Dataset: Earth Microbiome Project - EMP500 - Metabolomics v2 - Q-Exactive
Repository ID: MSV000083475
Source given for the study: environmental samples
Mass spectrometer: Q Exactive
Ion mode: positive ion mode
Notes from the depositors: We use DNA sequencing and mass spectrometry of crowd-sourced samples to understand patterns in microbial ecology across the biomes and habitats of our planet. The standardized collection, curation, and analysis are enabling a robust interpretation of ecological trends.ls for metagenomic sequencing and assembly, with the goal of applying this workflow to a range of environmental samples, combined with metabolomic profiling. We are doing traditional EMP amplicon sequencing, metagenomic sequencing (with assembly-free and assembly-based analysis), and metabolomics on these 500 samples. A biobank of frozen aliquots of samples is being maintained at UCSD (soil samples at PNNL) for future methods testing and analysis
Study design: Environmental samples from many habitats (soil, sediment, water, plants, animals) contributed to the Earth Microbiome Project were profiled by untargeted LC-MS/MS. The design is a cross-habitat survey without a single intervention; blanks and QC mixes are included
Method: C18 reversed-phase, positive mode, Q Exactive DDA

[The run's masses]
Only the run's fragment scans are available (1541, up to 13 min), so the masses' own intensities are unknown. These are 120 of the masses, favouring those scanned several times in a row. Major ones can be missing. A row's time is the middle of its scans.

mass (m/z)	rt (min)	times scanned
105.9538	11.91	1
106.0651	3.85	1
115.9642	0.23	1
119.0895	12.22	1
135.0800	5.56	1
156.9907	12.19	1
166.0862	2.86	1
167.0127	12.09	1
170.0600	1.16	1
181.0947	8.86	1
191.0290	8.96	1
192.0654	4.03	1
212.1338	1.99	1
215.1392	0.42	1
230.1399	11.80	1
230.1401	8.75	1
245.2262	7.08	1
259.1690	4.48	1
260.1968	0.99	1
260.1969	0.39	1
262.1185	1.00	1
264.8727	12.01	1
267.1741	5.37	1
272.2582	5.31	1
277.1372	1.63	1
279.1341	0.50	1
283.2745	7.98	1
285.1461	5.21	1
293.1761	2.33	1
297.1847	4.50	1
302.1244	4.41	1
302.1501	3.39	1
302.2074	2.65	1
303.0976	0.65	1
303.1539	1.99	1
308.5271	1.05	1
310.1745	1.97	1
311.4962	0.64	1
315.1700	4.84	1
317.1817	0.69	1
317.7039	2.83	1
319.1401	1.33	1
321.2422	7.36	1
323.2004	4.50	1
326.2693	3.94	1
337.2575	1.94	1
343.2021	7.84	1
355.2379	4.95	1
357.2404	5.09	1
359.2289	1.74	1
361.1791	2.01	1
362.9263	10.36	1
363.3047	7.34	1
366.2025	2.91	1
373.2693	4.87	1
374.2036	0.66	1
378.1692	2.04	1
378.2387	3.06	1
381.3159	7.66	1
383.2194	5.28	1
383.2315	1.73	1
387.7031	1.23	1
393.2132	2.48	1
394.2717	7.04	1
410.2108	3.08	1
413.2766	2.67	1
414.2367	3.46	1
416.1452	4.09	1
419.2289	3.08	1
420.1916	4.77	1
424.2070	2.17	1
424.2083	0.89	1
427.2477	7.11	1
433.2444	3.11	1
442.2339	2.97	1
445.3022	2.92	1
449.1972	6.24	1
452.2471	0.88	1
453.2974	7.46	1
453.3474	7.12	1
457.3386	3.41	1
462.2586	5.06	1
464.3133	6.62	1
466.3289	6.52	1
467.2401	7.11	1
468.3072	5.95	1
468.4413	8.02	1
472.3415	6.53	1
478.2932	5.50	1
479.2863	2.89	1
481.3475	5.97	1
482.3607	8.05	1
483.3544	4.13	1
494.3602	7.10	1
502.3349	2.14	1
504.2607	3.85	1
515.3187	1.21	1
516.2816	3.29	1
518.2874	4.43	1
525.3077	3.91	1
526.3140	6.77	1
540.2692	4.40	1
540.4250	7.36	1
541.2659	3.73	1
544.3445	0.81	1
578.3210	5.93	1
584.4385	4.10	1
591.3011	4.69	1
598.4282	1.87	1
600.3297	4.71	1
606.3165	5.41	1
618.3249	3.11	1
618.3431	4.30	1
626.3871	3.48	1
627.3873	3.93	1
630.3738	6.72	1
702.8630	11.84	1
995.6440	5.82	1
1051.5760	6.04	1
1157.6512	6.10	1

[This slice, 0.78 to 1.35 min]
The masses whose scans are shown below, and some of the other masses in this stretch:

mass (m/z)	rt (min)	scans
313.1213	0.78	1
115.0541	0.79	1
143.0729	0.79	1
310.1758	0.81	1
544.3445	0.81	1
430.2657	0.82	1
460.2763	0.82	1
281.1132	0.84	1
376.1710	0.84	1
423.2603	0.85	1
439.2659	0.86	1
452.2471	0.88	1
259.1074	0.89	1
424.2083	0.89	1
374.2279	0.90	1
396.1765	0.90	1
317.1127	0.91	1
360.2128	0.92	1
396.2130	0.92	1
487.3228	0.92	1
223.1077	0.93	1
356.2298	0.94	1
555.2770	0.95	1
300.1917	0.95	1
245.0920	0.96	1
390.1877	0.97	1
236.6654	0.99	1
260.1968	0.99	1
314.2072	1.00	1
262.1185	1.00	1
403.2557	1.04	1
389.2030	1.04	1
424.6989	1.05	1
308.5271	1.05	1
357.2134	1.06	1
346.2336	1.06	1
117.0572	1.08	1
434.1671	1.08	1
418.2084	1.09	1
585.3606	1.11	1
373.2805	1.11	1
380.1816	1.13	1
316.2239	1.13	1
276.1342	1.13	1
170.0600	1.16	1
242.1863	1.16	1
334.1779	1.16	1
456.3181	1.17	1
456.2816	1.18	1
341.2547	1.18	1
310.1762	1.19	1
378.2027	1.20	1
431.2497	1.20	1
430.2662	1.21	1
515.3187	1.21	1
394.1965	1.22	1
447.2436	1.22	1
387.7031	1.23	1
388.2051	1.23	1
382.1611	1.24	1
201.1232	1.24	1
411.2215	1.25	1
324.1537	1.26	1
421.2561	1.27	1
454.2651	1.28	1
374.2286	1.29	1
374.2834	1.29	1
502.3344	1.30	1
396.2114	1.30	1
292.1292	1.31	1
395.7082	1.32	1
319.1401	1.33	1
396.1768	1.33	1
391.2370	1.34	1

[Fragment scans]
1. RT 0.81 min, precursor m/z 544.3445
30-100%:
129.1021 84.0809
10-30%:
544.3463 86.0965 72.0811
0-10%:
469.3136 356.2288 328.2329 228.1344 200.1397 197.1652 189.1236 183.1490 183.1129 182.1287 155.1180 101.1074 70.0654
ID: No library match. Formula: undetermined. Fragments with one fitting formula: 129.1021 C6H13N2O+, 86.0965 C5H12N+, 84.0809 C5H10N+, 72.0811 C4H10N+, 70.0654 C4H8N+.

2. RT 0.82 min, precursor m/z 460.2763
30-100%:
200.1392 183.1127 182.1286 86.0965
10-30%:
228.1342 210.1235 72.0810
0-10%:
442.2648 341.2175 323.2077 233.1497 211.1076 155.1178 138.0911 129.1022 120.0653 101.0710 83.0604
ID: Ion C20H38N5O7+, likely [M+H]+ of C20H37N5O7; structure open. Class: Carboxylic acids and derivatives.
Assigned peaks:
  442.2648: C20H36N5O6+ (loss of H2O)
  341.2175: C16H29N4O4+
  323.2077: C16H27N4O3+
  233.1497: C10H21N2O4+
  228.1342: C10H18N3O3+
  211.1076: C10H15N2O3+
  210.1235: C10H16N3O2+
  200.1392: C9H18N3O2+
  183.1127: C9H15N2O2+
  182.1286: C9H16N3O+
  155.1178: C8H15N2O+
  138.0911: C8H12NO+
  129.1022: C6H13N2O+
  120.0653: C4H10NO3+
  101.0710: C4H9N2O+
  86.0965: C5H12N+
  83.0604: C4H7N2+
  72.0810: C4H10N+
Chance of each structure for C20H37N5O7 [M+H]+:
  CCC(C)C(NC(=O)C(NC(=O)C(N)CCC(N)=O)C(C)C)C(=O)NC(C(=O)O)C(C)O (in silico): 12%
  CC(C)CC(NC(=O)C(NC(=O)C(N)CCC(N)=O)C(C)C)C(=O)NC(C(=O)O)C(C)O (in silico): 4%
  not listed: 84%

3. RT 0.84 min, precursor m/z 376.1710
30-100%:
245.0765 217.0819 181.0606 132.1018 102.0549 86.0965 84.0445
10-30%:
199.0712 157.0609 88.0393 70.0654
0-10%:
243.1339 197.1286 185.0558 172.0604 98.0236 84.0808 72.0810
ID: Ion C15H26N3O8+, likely [M+H]+ of C15H25N3O8; structure open.
Assigned peaks:
  245.0765: C9H13N2O6+
  243.1339: C11H19N2O4+
  217.0819: C8H13N2O5+
  199.0712: C8H11N2O4+
  197.1286: C10H17N2O2+
  185.0558: C7H9N2O4+
  181.0606: C8H9N2O3+
  172.0604: C7H10NO4+
  157.0609: C6H9N2O3+
  132.1018: C6H14NO2+
  102.0549: C4H8NO2+
  98.0236: C4H4NO2+
  88.0393: C3H6NO2+
  86.0965: C5H12N+
  84.0808: C5H10N+
  84.0445: C4H6NO+
  72.0810: C4H10N+
  70.0654: C4H8N+
Chance of each structure for C15H25N3O8 [M+H]+:
  Asp-Glu-Leu, CC(C)CC(NC(=O)C(CCC(=O)O)NC(=O)C(N)CC(=O)O)C(=O)O: 10%
  Asp-Glu-Ile, CCC(C)C(NC(=O)C(CCC(=O)O)NC(=O)C(N)CC(=O)O)C(=O)O: 7%
  Glu-Asp-Ile, CCC(C)C(NC(=O)C(CC(=O)O)NC(=O)C(N)CCC(=O)O)C(=O)O: 4%
  not listed: 79%

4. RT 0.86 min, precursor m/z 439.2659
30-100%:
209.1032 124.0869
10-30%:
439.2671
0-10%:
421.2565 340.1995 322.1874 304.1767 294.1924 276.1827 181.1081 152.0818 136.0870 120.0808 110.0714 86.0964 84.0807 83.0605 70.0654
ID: Ion C20H35N6O5+, likely [M+H]+ of C20H34N6O5; structure open. Class: Polypeptides.
Assigned peaks:
  439.2671: C20H35N6O5+ (precursor)
  322.1874: C15H24N5O3+
  304.1767: C15H22N5O2+
  209.1032: C9H13N4O2+
  181.1081: C8H13N4O+
  152.0818: C7H10N3O+
  124.0869: C6H10N3+
  110.0714: C5H8N3+

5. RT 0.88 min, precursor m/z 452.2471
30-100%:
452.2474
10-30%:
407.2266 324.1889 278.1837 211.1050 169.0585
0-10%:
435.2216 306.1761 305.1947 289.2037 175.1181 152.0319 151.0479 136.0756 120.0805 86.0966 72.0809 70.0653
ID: Ion C19H35N5NaO6+, likely [M+Na]+ of C19H35N5O6; structure open.
Assigned peaks:
  452.2474: C19H35N5NaO6+ (precursor)
  435.2216: C19H32N4NaO6+ (loss of NH3)
  407.2266: C18H32N4NaO5+ (loss of CH3NO)
  324.1889: C14H27N3NaO4+
  306.1761: C11H24N5O5+
  278.1837: C13H25N3NaO2+
  211.1050: C8H16N2NaO3+
  175.1181: C6H15N4O2+
  169.0585: C5H10N2NaO3+
  152.0319: C5H7NNaO3+
  151.0479: C5H8N2NaO2+
  136.0756: C8H10NO+
  120.0805: C8H10N+
  86.0966: C5H12N+
  72.0809: C4H10N+
  70.0653: C4H8N+

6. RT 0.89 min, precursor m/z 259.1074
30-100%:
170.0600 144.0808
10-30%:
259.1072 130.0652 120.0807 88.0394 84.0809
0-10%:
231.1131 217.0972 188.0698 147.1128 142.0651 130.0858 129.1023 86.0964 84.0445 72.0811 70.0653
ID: Composition C14H15N2O3+; not identified further.
Assigned peaks:
  259.1072: C14H15N2O3+ (precursor)
  217.0972: C12H13N2O2+ (loss of C2H2O)
  170.0600: C11H8NO+ (loss of C3H7NO2)
  144.0808: C10H10N+
  130.0652: C9H8N+
  120.0807: C8H10N+
  88.0394: C3H6NO2+
  84.0809: C5H10N+
  84.0445: C4H6NO+

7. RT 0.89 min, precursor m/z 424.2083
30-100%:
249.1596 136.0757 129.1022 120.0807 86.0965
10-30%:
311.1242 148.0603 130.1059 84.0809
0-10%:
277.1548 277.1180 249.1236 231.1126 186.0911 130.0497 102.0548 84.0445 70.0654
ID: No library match. Ranked ion formulas (unconfirmed): C20H30N3O7+ 0.12. Fragments with one fitting formula: 148.0603 C5H10NO4+, 136.0757 C8H10NO+, 129.1022 C6H13N2O+, 120.0807 C8H10N+, 102.0548 C4H8NO2+, 86.0965 C5H12N+, 84.0809 C5H10N+, 84.0445 C4H6NO+.

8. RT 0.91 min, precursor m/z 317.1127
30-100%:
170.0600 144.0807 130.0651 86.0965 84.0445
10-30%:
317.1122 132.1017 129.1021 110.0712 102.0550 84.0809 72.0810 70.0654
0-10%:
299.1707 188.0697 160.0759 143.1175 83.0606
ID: C16H17N2O5+ fits the precursor's mass; [M+H]+ of C16H16N2O5. Structure not assigned.
Assigned peaks:
  317.1122: C16H17N2O5+ (precursor)
  188.0697: C11H10NO2+
  170.0600: C11H8NO+
  160.0759: C10H10NO+
  144.0807: C10H10N+
  130.0651: C9H8N+
  102.0550: C4H8NO2+
  84.0809: C5H10N+
  84.0445: C4H6NO+
  83.0606: C4H7N2+
  72.0810: C4H10N+
  70.0654: C4H8N+

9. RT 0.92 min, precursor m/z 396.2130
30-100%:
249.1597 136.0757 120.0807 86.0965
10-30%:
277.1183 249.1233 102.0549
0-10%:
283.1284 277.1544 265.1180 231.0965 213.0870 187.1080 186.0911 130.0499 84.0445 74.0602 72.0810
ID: Tentatively Leu-Tyr-Thr, CC(C)CC(N)C(=O)NC(Cc1ccc(O)cc1)C(=O)NC(C(=O)O)C(C)O or a related isomer (C19H29N3O6, [M+H]+).
Assigned peaks:
  283.1284: C13H19N2O5+
  277.1544: C15H21N2O3+
  277.1183: C14H17N2O4+
  265.1180: C13H17N2O4+
  249.1597: C14H21N2O2+
  249.1233: C13H17N2O3+
  231.0965: C9H15N2O5+
  213.0870: C9H13N2O4+
  186.0911: C12H12NO+
  136.0757: C8H10NO+
  130.0499: C5H8NO3+
  120.0807: C8H10N+
  102.0549: C4H8NO2+
  86.0965: C5H12N+
  84.0445: C4H6NO+
  72.0810: C4H10N+

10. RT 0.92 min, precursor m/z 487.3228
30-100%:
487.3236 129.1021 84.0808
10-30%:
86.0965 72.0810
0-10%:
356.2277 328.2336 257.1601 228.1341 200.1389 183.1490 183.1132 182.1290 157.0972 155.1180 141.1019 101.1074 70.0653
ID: Ion C22H43N6O6+, likely [M+H]+ of C22H42N6O6; structure open.
Assigned peaks:
  487.3236: C22H43N6O6+ (precursor)
  328.2336: C15H30N5O3+
  228.1341: C10H18N3O3+
  200.1389: C9H18N3O2+
  183.1132: C9H15N2O2+
  157.0972: C7H13N2O2+
  129.1021: C6H13N2O+
  101.1074: C5H13N2+
  86.0965: C5H12N+
  84.0808: C5H10N+
  72.0810: C4H10N+
  70.0653: C4H8N+

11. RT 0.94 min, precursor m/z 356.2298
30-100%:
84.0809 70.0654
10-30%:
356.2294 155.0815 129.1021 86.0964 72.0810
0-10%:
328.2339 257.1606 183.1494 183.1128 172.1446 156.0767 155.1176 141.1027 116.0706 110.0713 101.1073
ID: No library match. Ranked ion formulas (unconfirmed): C16H30N5O4+ 0.73. Top candidate: [M+H]+ of C16H29N5O4. If C16H30N5O4+: assigned product ions: 328.2339 C15H30N5O3+, 183.1494 C10H19N2O+, 156.0767 C6H10N3O2+, 155.1176 C8H15N2O+, 155.0815 C7H11N2O2+, 129.1021 C6H13N2O+, 116.0706 C5H10NO2+, 110.0713 C5H8N3+, 86.0964 C5H12N+, 84.0809 C5H10N+, 72.0810 C4H10N+, 70.0654 C4H8N+.

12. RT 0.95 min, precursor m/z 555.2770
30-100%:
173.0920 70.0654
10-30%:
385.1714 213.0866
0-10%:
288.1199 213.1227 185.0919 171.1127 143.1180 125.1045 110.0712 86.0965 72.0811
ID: Ion C24H39N6O9+, likely [M+H]+ of C24H38N6O9; structure open. Class: Polypeptides.
Assigned peaks:
  385.1714: C16H25N4O7+
  213.0866: C9H13N2O4+
  185.0919: C8H13N2O3+
  173.0920: C7H13N2O3+
  143.1180: C7H15N2O+
  110.0712: C5H8N3+
  72.0811: C4H10N+
  70.0654: C4H8N+

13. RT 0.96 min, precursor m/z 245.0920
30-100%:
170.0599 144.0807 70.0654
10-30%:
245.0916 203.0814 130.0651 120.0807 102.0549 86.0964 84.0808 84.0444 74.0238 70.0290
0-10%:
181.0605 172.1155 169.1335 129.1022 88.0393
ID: Composition C13H13N2O3+; not identified further. Another ion of the same compound would help confirm this.
Assigned peaks:
  245.0916: C13H13N2O3+ (precursor)
  203.0814: C11H11N2O2+ (loss of C2H2O)
  181.0605: C8H9N2O3+ (loss of C5H4)
  170.0599: C11H8NO+ (loss of C2H5NO2)
  144.0807: C10H10N+
  130.0651: C9H8N+
  120.0807: C8H10N+
  102.0549: C4H8NO2+
  88.0393: C3H6NO2+
  84.0444: C4H6NO+
  74.0238: C2H4NO2+
  70.0654: C4H8N+
  70.0290: C3H4NO+

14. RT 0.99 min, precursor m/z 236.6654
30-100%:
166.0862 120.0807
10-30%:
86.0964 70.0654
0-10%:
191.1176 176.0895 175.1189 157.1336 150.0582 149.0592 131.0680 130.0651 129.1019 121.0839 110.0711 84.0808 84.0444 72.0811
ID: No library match. Formula: undetermined.

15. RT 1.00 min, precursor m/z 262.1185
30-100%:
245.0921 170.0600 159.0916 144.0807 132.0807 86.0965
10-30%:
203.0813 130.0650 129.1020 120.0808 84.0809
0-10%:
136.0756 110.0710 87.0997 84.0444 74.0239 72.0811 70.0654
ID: [M+H]+ of C13H15N3O3. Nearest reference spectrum Trp-gly, NC(Cc1c[nH]c2ccccc12)C(=O)NCC(=O)O; the fit is partial, so an isomer is as likely.
Assigned peaks:
  245.0921: C13H13N2O3+ (loss of NH3)
  203.0813: C11H11N2O2+ (loss of C2H5NO)
  170.0600: C11H8NO+ (loss of C2H8N2O2)
  159.0916: C10H11N2+
  144.0807: C10H10N+
  132.0807: C9H10N+
  130.0650: C9H8N+
  74.0239: C2H4NO2+

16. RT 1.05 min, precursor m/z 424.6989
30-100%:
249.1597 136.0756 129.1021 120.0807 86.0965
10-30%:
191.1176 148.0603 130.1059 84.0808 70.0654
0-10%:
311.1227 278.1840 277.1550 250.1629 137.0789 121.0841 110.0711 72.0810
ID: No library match. Formula: undetermined. Fragments with one fitting formula: 148.0603 C5H10NO4+, 136.0756 C8H10NO+, 129.1021 C6H13N2O+, 120.0807 C8H10N+, 110.0711 C5H8N3+, 86.0965 C5H12N+, 84.0808 C5H10N+, 72.0810 C4H10N+, 70.0654 C4H8N+.

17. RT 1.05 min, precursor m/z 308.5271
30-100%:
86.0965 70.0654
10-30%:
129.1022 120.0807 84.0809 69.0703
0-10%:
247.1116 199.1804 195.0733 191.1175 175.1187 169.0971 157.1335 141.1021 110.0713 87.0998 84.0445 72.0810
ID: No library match. Formula: undetermined. Fragments with one fitting formula: 86.0965 C5H12N+, 84.0809 C5H10N+, 72.0810 C4H10N+, 70.0654 C4H8N+, 69.0703 C5H9+.

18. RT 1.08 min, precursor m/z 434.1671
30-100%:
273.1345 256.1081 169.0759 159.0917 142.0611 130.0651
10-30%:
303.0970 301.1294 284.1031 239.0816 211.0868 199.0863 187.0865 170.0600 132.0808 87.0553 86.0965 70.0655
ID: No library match. Ranked ion formulas (unconfirmed): C19H24N5O7+ 0.76. Top candidate: [M+H]+ of C19H23N5O7. If C19H24N5O7+: fragments: 303.0970 C15H15N2O5+, 301.1294 C15H17N4O3+, 284.1031 C15H14N3O3+, 273.1345 C14H17N4O2+, 256.1081 C14H14N3O2+, 239.0816 C14H11N2O2+, 211.0868 C13H11N2O+, 199.0863 C12H11N2O+, 187.0865 C11H11N2O+, 170.0600 C11H8NO+, 169.0759 C11H9N2+, 159.0917 C10H11N2+, 142.0611 C5H8N3O2+, 132.0808 C9H10N+, 130.0651 C9H8N+, 87.0553 C3H7N2O+, 86.0965 C5H12N+, 70.0655 C4H8N+.

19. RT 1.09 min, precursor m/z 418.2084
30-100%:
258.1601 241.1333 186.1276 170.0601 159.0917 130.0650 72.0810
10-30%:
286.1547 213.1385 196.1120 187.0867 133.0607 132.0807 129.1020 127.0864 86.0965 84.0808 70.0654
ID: Likely CC(C)C(NC(=O)C(N)Cc1c[nH]c2ccccc12)C(=O)NC(CC(N)=O)C(=O)O or a close isomer (C20H27N5O5, [M+H]+).
Assigned peaks:
  286.1547: C16H20N3O2+
  258.1601: C15H20N3O+
  241.1333: C15H17N2O+
  213.1385: C14H17N2+
  196.1120: C14H14N+
  187.0867: C11H11N2O+
  186.1276: C13H16N+
  170.0601: C11H8NO+
  159.0917: C10H11N2+
  133.0607: C4H9N2O3+
  132.0807: C9H10N+
  130.0650: C9H8N+
  129.1020: C6H13N2O+
  127.0864: C6H11N2O+
  86.0965: C5H12N+
  84.0808: C5H10N+
  72.0810: C4H10N+
  70.0654: C4H8N+

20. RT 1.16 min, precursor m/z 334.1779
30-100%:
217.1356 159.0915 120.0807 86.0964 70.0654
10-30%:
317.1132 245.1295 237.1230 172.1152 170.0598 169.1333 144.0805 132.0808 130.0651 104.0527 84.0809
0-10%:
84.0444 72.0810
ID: Tentative composition C17H24N3O4+.
Assigned peaks:
  237.1230: C12H17N2O3+ (loss of C5H7NO)
  170.0598: C11H8NO+
  169.1333: C9H17N2O+
  159.0915: C10H11N2+
  144.0805: C10H10N+
  132.0808: C9H10N+
  130.0651: C9H8N+
  120.0807: C8H10N+
  86.0964: C5H12N+
  84.0809: C5H10N+
  84.0444: C4H6NO+
  72.0810: C4H10N+
  70.0654: C4H8N+

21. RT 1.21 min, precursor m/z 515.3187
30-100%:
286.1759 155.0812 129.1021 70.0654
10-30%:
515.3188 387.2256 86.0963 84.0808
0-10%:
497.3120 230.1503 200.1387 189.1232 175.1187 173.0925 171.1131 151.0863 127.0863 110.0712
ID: Ion C23H43N6O7+, likely [M+H]+ of C23H42N6O7; structure open.
Assigned peaks:
  515.3188: C23H43N6O7+ (precursor)
  286.1759: C13H24N3O4+
  230.1503: C10H20N3O3+
  200.1387: C9H18N3O2+
  189.1232: C8H17N2O3+
  173.0925: C7H13N2O3+
  155.0812: C7H11N2O2+
  151.0863: C8H11N2O+
  129.1021: C6H13N2O+
  127.0863: C6H11N2O+
  110.0712: C5H8N3+
  86.0963: C5H12N+
  84.0808: C5H10N+
  70.0654: C4H8N+
Chance of each structure for C23H42N6O7 [M+H]+:
  CC(C)CC(NC(=O)CNC(=O)C1CCCN1C(=O)C(NC(=O)C(N)CCCCN)C(C)O)C(=O)O (in silico): 9%
  CCC(C)C(NC(=O)C1CCCN1C(=O)C(CCCCN)NC(=O)C(N)C(C)O)C(=O)NCC(=O)O (in silico): 3%
  not listed: 88%

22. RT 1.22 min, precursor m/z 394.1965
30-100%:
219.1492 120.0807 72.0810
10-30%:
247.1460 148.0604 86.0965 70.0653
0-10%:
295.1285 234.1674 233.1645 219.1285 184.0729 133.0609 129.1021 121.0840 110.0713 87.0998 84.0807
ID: Tentatively Val-Phe-Glu, CC(C)C(N)C(=O)NC(Cc1ccccc1)C(=O)NC(CCC(=O)O)C(=O)O or a related isomer (C19H27N3O6, [M+H]+).
Assigned peaks:
  295.1285: C14H19N2O5+ (loss of C5H9NO)
  219.1492: C13H19N2O+
  148.0604: C5H10NO4+
  129.1021: C6H13N2O+
  120.0807: C8H10N+
  110.0713: C5H8N3+
  86.0965: C5H12N+
  84.0807: C5H10N+
  72.0810: C4H10N+
  70.0653: C4H8N+

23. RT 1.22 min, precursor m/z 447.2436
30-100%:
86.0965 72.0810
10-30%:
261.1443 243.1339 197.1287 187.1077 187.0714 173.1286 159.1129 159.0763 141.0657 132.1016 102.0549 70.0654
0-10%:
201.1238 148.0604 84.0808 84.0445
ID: Ion C19H35N4O8+, likely [M+H]+ of C19H34N4O8; structure open.
Assigned peaks:
  261.1443: C11H21N2O5+
  243.1339: C11H19N2O4+
  201.1238: C9H17N2O3+
  197.1287: C10H17N2O2+
  187.1077: C8H15N2O3+
  187.0714: C7H11N2O4+
  173.1286: C8H17N2O2+
  159.1129: C7H15N2O2+
  159.0763: C6H11N2O3+
  148.0604: C5H10NO4+
  141.0657: C6H9N2O2+
  132.1016: C6H14NO2+
  102.0549: C4H8NO2+
  86.0965: C5H12N+
  84.0808: C5H10N+
  84.0445: C4H6NO+
  72.0810: C4H10N+
  70.0654: C4H8N+

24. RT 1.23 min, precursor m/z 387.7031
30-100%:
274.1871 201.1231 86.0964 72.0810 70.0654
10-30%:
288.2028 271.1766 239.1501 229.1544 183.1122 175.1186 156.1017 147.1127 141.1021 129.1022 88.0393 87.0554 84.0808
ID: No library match. Formula: undetermined. Fragments with one fitting formula: 156.1017 C8H14NO2+, 147.1127 C6H15N2O2+, 141.1021 C7H13N2O+, 129.1022 C6H13N2O+, 88.0393 C3H6NO2+, 87.0554 C3H7N2O+, 86.0964 C5H12N+, 84.0808 C5H10N+, 72.0810 C4H10N+, 70.0654 C4H8N+.

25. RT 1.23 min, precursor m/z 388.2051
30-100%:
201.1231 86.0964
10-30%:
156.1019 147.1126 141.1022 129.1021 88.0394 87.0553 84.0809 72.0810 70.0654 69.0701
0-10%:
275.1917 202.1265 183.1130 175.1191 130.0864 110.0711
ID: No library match. Formula: undetermined. Fragments with one fitting formula: 156.1019 C8H14NO2+, 147.1126 C6H15N2O2+, 141.1022 C7H13N2O+, 130.0864 C6H12NO2+, 129.1021 C6H13N2O+, 110.0711 C5H8N3+, 88.0394 C3H6NO2+, 87.0553 C3H7N2O+, 86.0964 C5H12N+, 84.0809 C5H10N+, 72.0810 C4H10N+, 70.0654 C4H8N+, 69.0701 C5H9+.

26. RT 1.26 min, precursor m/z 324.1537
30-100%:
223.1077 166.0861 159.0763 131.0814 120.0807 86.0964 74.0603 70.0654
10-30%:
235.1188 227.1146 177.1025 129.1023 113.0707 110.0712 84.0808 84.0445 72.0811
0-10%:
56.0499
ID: Likely Thr-Gly-Phe, CC(O)C(N)C(=O)NCC(=O)NC(Cc1ccccc1)C(=O)O or a close isomer (C15H21N3O5, [M+H]+). Class: Polypeptides.
Assigned peaks:
  227.1146: C11H17NO4+•
  223.1077: C11H15N2O3+
  177.1025: C10H13N2O+
  166.0861: C9H12NO2+
  159.0763: C6H11N2O3+
  131.0814: C5H11N2O2+
  129.1023: C6H13N2O+
  120.0807: C8H10N+
  113.0707: C5H9N2O+
  110.0712: C5H8N3+
  86.0964: C5H12N+
  84.0808: C5H10N+
  84.0445: C4H6NO+
  74.0603: C3H8NO+
  72.0811: C4H10N+
  70.0654: C4H8N+
  56.0499: C3H6N+

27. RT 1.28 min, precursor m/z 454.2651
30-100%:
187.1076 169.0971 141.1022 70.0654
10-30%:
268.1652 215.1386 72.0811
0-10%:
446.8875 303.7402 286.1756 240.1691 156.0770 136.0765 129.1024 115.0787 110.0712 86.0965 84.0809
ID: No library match. Formula: undetermined. Fragments with one fitting formula: 169.0971 C8H13N2O2+, 141.1022 C7H13N2O+, 86.0965 C5H12N+, 72.0811 C4H10N+, 70.0654 C4H8N+.

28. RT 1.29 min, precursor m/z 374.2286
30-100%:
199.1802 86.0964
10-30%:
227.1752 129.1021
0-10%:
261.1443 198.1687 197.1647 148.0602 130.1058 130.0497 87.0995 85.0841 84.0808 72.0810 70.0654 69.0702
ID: Tentatively Ile-Ile-Glu, CCC(C)C(N)C(=O)NC(C(=O)NC(CCC(=O)O)C(=O)O)C(C)CC or a related isomer (C17H31N3O6, [M+H]+).
Assigned peaks:
  261.1443: C11H21N2O5+
  227.1752: C12H23N2O2+
  199.1802: C11H23N2O+
  148.0602: C5H10NO4+
  129.1021: C6H13N2O+
  86.0964: C5H12N+
  84.0808: C5H10N+
Chance of each structure for C17H31N3O6 [M+H]+:
  Ile-Ile-Glu, CCC(C)C(N)C(=O)NC(C(=O)NC(CCC(=O)O)C(=O)O)C(C)CC: 17%
  Leu-Leu-Glu, CC(C)CC(N)C(=O)NC(CC(C)C)C(=O)NC(CCC(=O)O)C(=O)O: 10%
  Ile-Leu-Glu, CCC(C)C(N)C(=O)NC(CC(C)C)C(=O)NC(CCC(=O)O)C(=O)O: 7%
  Leu-Ile-Glu, CCC(C)C(NC(=O)C(N)CC(C)C)C(=O)NC(CCC(=O)O)C(=O)O: 5%
  not listed: 61%

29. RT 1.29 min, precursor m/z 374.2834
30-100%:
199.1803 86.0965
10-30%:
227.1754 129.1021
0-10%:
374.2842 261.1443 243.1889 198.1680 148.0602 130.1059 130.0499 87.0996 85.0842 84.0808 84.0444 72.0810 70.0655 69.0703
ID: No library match. Formula: undetermined. Fragments with one fitting formula: 129.1021 C6H13N2O+, 86.0965 C5H12N+, 84.0808 C5H10N+.

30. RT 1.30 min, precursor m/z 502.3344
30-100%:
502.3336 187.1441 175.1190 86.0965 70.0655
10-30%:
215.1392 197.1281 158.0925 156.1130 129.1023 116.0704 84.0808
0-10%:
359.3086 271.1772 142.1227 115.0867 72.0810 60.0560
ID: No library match. Formula: undetermined. Fragments with one fitting formula: 158.0925 C6H12N3O2+, 156.1130 C7H14N3O+, 142.1227 C8H16NO+, 129.1023 C6H13N2O+, 116.0704 C5H10NO2+, 115.0867 C5H11N2O+, 86.0965 C5H12N+, 84.0808 C5H10N+, 72.0810 C4H10N+, 70.0655 C4H8N+.

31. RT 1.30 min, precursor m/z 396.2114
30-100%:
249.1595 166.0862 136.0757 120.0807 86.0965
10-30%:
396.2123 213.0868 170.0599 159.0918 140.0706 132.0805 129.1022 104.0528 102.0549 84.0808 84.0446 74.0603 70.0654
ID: Appears at about the same time as scan 28, and together they fit one molecule, C17H31N3O6, as [M+H]+ there and [M+Na]+ here. Going by this scan only: Tentatively Leu-Tyr-Thr, CC(C)CC(N)C(=O)NC(Cc1ccc(O)cc1)C(=O)NC(C(=O)O)C(C)O or a related isomer (C19H29N3O6, [M+H]+).
Assigned peaks:
  396.2123: C19H30N3O6+ (precursor)
  249.1595: C14H21N2O2+
  213.0868: C9H13N2O4+
  170.0599: C11H8NO+
  166.0862: C9H12NO2+
  159.0918: C10H11N2+
  140.0706: C7H10NO2+
  136.0757: C8H10NO+
  132.0805: C9H10N+
  129.1022: C6H13N2O+
  120.0807: C8H10N+
  102.0549: C4H8NO2+
  86.0965: C5H12N+
  84.0808: C5H10N+
  84.0446: C4H6NO+
  74.0603: C3H8NO+
  70.0654: C4H8N+

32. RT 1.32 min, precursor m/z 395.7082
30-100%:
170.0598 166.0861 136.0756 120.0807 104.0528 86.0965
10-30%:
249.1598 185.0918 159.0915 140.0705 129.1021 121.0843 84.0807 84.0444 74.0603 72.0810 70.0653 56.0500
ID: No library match. Formula: undetermined. Fragments with one fitting formula: 159.0915 C10H11N2+, 140.0705 C7H10NO2+, 136.0756 C8H10NO+, 129.1021 C6H13N2O+, 120.0807 C8H10N+, 86.0965 C5H12N+, 84.0807 C5H10N+, 84.0444 C4H6NO+, 74.0603 C3H8NO+, 72.0810 C4H10N+, 70.0653 C4H8N+, 56.0500 C3H6N+.

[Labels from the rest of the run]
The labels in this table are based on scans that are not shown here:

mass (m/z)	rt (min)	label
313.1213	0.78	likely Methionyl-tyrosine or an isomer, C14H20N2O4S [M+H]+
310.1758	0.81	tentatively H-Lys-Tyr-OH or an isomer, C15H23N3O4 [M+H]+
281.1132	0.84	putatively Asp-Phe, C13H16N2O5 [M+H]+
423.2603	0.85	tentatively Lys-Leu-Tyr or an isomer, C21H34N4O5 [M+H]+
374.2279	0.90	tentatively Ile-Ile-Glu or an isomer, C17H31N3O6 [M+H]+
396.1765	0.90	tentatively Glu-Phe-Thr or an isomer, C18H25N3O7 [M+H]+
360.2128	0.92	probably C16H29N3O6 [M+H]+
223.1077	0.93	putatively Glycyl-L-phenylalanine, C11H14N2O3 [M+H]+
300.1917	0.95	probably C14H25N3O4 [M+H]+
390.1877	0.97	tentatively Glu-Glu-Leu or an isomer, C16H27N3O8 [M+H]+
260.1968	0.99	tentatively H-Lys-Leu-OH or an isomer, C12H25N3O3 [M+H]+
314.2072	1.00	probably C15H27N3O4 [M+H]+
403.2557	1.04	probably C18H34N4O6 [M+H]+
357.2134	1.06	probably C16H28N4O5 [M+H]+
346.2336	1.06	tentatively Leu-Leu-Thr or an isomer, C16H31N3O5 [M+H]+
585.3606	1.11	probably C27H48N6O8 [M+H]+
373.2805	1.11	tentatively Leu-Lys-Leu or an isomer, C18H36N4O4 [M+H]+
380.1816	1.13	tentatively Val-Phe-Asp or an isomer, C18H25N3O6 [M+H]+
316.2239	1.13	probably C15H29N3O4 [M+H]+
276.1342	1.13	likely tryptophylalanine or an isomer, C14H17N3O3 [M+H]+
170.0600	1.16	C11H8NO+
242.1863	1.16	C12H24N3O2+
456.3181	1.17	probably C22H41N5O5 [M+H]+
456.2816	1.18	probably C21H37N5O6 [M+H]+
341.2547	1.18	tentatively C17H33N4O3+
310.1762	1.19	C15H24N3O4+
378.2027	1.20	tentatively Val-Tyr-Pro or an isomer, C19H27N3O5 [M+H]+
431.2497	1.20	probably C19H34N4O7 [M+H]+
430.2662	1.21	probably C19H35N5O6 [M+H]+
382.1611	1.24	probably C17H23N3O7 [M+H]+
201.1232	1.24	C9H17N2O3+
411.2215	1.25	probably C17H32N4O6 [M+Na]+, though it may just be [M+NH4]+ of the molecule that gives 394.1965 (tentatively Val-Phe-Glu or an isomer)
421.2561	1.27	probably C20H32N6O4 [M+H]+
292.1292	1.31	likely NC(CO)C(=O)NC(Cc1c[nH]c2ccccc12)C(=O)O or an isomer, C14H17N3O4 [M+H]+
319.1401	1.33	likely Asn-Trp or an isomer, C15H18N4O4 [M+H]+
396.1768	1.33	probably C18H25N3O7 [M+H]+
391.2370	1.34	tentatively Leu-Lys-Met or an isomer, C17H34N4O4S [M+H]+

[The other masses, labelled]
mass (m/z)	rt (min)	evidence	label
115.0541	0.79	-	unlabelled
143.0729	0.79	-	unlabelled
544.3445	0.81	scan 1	unlabelled
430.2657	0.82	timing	probably [M+H]+ of the molecule that gives 452.2471 (C19H35N5O6)
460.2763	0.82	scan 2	probably C20H37N5O7 [M+H]+
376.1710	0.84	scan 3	probably C15H25N3O8 [M+H]+
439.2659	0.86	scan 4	probably C20H34N6O5 [M+H]+
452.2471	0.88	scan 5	probably C19H35N5O6 [M+Na]+
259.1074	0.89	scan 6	C14H15N2O3+
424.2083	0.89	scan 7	unlabelled
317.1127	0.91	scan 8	probably C16H16N2O5 [M+H]+
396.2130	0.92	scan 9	tentatively Leu-Tyr-Thr or an isomer, C19H29N3O6 [M+H]+
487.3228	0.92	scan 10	probably C22H42N6O6 [M+H]+
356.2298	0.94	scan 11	unlabelled
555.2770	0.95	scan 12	probably C24H38N6O9 [M+H]+
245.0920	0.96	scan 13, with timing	probably [M+H-NH3]+ of the molecule that gives 262.1185 (tentatively Trp-gly or an isomer)
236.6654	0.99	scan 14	unlabelled
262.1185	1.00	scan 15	tentatively Trp-gly or an isomer, C13H15N3O3 [M+H]+
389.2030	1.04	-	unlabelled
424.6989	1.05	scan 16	unlabelled
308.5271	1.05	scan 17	unlabelled
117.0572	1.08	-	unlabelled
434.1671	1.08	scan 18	unlabelled
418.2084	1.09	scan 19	likely CC(C)C(NC(=O)C(N)Cc1c[nH]c2ccccc12)C(=O)NC(CC(N)=O)C(=O)O or an isomer, C20H27N5O5 [M+H]+
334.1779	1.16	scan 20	tentatively C17H24N3O4+
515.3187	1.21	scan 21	probably C23H42N6O7 [M+H]+
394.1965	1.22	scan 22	tentatively Val-Phe-Glu or an isomer, C19H27N3O6 [M+H]+
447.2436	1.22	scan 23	probably C19H34N4O8 [M+H]+
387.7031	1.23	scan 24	unlabelled
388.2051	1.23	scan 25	unlabelled
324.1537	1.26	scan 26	likely Thr-Gly-Phe or an isomer, C15H21N3O5 [M+H]+
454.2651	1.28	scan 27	unlabelled
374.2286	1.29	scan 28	tentatively Ile-Ile-Glu or an isomer, C17H31N3O6 [M+H]+
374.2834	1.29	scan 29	unlabelled
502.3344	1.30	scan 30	unlabelled
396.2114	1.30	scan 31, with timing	tentatively Leu-Tyr-Thr or an isomer, C19H29N3O6 [M+H]+, though it may just be [M+Na]+ of the molecule that gives 374.2286 (tentatively Ile-Ile-Glu or an isomer)
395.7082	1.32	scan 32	unlabelled

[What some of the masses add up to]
- At 0.88 min, 2 masses probably come from one molecule, C19H35N5O6: 452.2471 [M+Na]+ and 430.2657 [M+H]+.
- At 1.00 min, 2 masses probably come from one molecule, tentatively Trp-gly or an isomer (C13H15N3O3): 262.1185 [M+H]+ and 245.0920 [M+H-NH3]+.